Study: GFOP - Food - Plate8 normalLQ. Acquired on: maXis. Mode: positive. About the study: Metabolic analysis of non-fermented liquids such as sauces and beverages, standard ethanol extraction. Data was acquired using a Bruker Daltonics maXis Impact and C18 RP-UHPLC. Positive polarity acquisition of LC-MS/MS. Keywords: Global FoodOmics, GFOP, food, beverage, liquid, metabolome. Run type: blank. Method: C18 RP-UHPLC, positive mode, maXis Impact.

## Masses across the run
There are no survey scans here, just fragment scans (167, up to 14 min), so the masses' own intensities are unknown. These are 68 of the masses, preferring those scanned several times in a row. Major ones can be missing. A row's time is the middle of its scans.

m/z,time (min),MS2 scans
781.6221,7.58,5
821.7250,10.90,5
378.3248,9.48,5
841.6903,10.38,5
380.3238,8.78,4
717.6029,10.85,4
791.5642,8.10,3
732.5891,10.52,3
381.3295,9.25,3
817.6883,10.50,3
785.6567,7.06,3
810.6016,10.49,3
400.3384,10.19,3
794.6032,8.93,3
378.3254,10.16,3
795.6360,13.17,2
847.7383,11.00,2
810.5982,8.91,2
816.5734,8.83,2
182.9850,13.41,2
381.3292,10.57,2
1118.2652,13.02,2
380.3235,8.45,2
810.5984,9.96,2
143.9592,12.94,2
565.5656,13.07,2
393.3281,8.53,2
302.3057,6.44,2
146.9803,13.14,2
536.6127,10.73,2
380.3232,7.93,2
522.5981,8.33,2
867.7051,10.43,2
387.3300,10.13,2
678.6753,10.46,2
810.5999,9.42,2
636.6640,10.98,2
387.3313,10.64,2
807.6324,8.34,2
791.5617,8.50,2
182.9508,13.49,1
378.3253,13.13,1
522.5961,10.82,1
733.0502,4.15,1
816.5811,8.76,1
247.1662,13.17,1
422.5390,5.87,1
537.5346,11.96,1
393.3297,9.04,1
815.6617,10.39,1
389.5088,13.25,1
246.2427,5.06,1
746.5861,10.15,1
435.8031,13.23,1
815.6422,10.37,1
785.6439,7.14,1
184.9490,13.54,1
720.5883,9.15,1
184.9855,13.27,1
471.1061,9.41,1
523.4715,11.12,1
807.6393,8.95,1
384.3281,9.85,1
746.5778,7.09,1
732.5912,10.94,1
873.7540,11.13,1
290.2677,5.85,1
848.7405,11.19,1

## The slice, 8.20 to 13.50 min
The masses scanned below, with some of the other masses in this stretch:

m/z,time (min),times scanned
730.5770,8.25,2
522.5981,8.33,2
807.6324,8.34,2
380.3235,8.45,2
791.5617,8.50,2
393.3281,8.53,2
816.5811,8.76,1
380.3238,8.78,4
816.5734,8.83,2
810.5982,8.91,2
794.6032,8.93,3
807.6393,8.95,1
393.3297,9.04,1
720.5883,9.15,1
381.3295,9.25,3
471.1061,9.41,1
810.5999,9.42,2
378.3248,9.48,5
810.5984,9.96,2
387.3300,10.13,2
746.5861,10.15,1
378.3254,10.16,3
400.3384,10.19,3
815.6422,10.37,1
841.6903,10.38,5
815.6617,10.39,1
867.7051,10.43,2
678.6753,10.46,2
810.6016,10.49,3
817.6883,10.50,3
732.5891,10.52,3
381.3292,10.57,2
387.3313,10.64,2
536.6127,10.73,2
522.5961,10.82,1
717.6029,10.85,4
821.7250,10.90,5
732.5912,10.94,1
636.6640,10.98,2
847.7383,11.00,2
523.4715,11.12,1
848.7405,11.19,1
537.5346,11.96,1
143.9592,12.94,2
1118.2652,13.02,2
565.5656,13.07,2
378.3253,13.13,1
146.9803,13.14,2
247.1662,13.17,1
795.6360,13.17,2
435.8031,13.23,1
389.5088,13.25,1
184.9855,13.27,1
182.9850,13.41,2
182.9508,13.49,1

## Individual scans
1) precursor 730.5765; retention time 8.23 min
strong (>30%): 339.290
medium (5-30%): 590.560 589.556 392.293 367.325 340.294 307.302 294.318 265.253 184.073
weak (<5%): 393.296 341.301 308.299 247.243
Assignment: Composition C41H81NO7P+; not identified further.
Peak assignments:
589.556 = C39H73O3+
339.290 = C21H39O3+
265.253 = C18H33O+
247.243 = C18H31+

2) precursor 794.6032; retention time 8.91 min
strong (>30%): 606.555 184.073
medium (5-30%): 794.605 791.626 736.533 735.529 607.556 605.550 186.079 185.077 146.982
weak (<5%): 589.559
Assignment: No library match. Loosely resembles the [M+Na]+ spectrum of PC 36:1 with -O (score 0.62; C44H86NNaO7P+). No formula scored well. Losses from the precursor: C3H9N to 735.529.

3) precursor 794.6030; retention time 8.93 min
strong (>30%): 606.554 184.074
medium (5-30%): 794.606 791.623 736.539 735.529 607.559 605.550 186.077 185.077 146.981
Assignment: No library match. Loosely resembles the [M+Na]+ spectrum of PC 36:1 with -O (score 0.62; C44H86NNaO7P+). No formula scored well. Losses from the precursor: C3H9N to 735.529.

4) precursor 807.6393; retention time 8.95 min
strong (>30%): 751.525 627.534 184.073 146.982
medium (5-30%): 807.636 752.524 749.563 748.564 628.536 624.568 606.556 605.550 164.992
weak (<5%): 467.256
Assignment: Ion C47H88N2O6P+, likely [M+H]+ of C47H87N2O6P; structure open.

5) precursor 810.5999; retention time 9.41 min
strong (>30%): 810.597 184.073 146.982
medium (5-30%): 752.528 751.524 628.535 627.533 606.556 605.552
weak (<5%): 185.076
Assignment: Composition C44H86NNaO8P+; not identified further.
Peak assignments:
810.597 = precursor
751.524 = C41H77NaO8P+ (C3H9N lost)
146.982 = C2H5NaO4P+

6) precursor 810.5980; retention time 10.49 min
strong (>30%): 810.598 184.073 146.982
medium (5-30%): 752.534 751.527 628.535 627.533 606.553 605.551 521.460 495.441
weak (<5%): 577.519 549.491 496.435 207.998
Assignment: Composition C44H86NNaO8P+; not identified further. This scan alone may not settle the call.
Peak assignments:
810.598 = precursor
751.527 = C41H77NaO8P+ (C3H9N lost)
207.998 = C3H8NNaO6P+
146.982 = C2H5NaO4P+

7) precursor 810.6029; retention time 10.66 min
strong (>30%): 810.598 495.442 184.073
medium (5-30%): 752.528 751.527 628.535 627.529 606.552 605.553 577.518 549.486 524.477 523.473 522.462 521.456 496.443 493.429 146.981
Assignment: Likely the lipid PC 38:4 (C46H84NO8P, [M+H]+).
Peak assignments:
810.598 = precursor
751.527 = C43H76O8P+ (C3H9N lost)
577.518 = C37H69O4+
549.486 = C35H65O4+
523.473 = C33H63O4+
521.456 = C33H61O4+
495.442 = C31H59O4+

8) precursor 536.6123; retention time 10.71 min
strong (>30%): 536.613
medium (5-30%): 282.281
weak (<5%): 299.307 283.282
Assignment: Ion formula probably C37H78N+.

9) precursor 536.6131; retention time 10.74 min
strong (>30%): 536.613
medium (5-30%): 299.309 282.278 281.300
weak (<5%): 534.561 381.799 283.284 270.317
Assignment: Ion formula probably C37H78N+.

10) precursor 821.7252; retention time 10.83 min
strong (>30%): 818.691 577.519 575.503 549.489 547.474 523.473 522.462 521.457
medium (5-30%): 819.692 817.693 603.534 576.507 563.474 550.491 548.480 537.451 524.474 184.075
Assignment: Ion formula probably C51H97O7+.
Peak assignments:
603.534 = C39H71O4+
577.519 = C37H69O4+
575.503 = C37H67O4+
549.489 = C35H65O4+
547.474 = C35H63O4+
537.451 = C33H61O5+
523.473 = C33H63O4+
521.457 = C33H61O4+

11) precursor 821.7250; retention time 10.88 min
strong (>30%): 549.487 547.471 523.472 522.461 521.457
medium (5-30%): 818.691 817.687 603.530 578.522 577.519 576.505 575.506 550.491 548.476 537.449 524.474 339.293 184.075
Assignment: Ion formula probably C51H97O7+.
Peak assignments:
577.519 = C37H69O4+
575.506 = C37H67O4+
549.487 = C35H65O4+
547.471 = C35H63O4+
537.449 = C33H61O5+
523.472 = C33H63O4+
521.457 = C33H61O4+

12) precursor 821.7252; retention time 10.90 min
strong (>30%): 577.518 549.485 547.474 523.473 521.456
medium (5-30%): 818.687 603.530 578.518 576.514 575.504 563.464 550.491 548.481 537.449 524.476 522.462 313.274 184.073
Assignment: Ion formula probably C51H97O7+.
Peak assignments:
577.518 = C37H69O4+
576.514 = C37H68O4+•
575.504 = C37H67O4+
563.464 = C35H63O5+
549.485 = C35H65O4+
548.481 = C35H64O4+•
547.474 = C35H63O4+
537.449 = C33H61O5+
523.473 = C33H63O4+
521.456 = C33H61O4+
313.274 = C19H37O3+

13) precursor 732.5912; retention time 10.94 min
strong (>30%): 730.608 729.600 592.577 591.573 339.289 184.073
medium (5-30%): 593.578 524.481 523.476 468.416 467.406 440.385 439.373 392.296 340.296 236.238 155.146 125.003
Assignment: Composition C41H83NO7P+; not identified further.
Peak assignments:
591.573 = C39H75O3+
392.296 = C27H38NO+
339.289 = C21H39O3+
236.238 = C16H30N+

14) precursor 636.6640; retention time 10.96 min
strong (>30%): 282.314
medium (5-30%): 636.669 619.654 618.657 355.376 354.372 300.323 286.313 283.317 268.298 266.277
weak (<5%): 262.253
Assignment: Ion formula probably C42H86NO2+.
Peak assignments:
636.669 = precursor
618.657 = C42H84NO+ (H2O lost)
354.372 = C23H48NO+
282.314 = C19H40N+
262.253 = C18H32N+

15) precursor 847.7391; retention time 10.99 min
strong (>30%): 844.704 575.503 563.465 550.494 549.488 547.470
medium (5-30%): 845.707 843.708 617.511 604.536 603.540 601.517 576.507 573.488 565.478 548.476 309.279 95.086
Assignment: Ion formula probably C53H99O7+.
Peak assignments:
617.511 = C39H69O5+
601.517 = C39H69O4+
575.503 = C37H67O4+
573.488 = C37H65O4+
563.465 = C35H63O5+
549.488 = C35H65O4+
547.470 = C35H63O4+
309.279 = C20H37O2+
95.086 = C7H11+

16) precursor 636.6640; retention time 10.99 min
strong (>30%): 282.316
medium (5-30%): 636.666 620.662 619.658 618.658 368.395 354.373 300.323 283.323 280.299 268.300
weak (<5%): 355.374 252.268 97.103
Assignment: Ion formula probably C42H86NO2+.
Peak assignments:
636.666 = precursor
618.658 = C42H84NO+ (H2O lost)
354.373 = C23H48NO+
282.316 = C19H40N+
280.299 = C19H38N+
268.300 = C18H38N+
252.268 = C17H34N+

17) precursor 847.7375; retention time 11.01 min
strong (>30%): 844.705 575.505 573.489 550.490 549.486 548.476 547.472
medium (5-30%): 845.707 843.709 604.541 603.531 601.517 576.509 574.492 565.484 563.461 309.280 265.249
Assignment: Ion formula probably C53H99O7+.
Peak assignments:
604.541 = C39H72O4+•
601.517 = C39H69O4+
575.505 = C37H67O4+
573.489 = C37H65O4+
565.484 = C35H65O5+
549.486 = C35H65O4+
547.472 = C35H63O4+
309.280 = C20H37O2+

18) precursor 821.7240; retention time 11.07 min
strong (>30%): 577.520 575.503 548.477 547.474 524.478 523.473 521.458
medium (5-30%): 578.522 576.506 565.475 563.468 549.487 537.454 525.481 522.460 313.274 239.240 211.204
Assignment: Ion formula probably C51H97O7+.
Peak assignments:
577.520 = C37H69O4+
575.503 = C37H67O4+
563.468 = C35H63O5+
549.487 = C35H65O4+
547.474 = C35H63O4+
537.454 = C33H61O5+
523.473 = C33H63O4+
521.458 = C33H61O4+
313.274 = C19H37O3+
211.204 = C14H27O+

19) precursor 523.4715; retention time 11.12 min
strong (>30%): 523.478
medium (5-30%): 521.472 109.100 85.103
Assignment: Ion formula probably C33H63O4+.

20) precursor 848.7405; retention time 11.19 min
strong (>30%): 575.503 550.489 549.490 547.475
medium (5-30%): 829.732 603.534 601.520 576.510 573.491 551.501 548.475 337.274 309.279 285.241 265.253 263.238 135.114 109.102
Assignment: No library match. No formula scored well.

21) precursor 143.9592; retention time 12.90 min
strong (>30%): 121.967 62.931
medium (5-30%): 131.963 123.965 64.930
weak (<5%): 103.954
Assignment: Likely inorganic or metal-containing ion.

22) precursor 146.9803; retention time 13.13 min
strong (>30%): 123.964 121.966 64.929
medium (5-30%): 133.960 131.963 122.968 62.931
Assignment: Likely inorganic or metal-containing ion.

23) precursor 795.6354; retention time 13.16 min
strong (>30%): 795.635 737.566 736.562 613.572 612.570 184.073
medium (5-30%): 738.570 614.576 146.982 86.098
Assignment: Ion C44H89N2NaO6P+, likely [M+Na]+ of C44H89N2O6P; structure open.
Peak assignments:
795.635 = precursor
736.562 = C41H80NNaO6P+ (C3H9N lost)
146.982 = C2H5NaO4P+

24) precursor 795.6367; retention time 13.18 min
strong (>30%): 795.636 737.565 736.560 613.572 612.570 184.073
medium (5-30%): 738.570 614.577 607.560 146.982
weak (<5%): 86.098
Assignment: Ion C44H89N2NaO6P+, likely [M+Na]+ of C44H89N2O6P; structure open.
Peak assignments:
795.636 = precursor
736.560 = C41H80NNaO6P+ (C3H9N lost)
146.982 = C2H5NaO4P+

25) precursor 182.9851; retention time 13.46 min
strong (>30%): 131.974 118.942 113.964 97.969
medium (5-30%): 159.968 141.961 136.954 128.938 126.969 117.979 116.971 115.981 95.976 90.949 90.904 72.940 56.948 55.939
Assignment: Likely inorganic or metal-containing ion.

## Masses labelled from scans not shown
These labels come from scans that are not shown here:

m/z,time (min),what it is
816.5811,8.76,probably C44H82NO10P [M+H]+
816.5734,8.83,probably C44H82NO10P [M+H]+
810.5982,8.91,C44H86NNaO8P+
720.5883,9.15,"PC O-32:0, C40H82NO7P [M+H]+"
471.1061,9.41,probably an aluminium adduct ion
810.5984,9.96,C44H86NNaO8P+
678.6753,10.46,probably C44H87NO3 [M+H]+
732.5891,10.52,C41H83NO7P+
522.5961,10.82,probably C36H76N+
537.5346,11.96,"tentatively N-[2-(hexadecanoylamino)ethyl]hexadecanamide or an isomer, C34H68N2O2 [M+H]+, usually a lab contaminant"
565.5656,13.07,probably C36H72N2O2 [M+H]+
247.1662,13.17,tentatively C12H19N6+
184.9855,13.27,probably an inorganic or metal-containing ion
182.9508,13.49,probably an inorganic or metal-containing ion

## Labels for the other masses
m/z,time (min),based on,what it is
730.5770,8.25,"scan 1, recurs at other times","C41H81NO7P+ (perhaps background, or a peak's tail)"
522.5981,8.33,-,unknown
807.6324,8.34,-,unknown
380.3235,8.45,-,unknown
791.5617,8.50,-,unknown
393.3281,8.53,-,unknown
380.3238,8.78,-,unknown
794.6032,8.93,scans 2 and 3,unknown
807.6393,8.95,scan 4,probably C47H87N2O6P [M+H]+
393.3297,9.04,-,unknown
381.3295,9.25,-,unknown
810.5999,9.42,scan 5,C44H86NNaO8P+
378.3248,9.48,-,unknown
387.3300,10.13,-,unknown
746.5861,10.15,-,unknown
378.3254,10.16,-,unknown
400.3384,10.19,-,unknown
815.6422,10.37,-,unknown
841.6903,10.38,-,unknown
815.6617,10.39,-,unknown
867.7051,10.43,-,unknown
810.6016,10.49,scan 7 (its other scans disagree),"likely PC 38:4, C46H84NO8P [M+H]+"
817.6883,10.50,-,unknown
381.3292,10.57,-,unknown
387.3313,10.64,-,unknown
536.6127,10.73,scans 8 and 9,tentatively C37H78N+
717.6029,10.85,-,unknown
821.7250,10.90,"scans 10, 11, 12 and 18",tentatively C51H97O7+
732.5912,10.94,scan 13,C41H83NO7P+
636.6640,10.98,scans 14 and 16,tentatively C42H86NO2+
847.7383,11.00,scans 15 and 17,tentatively C53H99O7+
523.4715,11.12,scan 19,tentatively C33H63O4+
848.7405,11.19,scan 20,unknown
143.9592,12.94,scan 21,probably an inorganic or metal-containing ion
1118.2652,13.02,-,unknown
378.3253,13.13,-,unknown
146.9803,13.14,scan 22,probably an inorganic or metal-containing ion
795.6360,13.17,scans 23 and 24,probably C44H89N2O6P [M+Na]+
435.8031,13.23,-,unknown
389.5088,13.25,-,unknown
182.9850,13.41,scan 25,probably an inorganic or metal-containing ion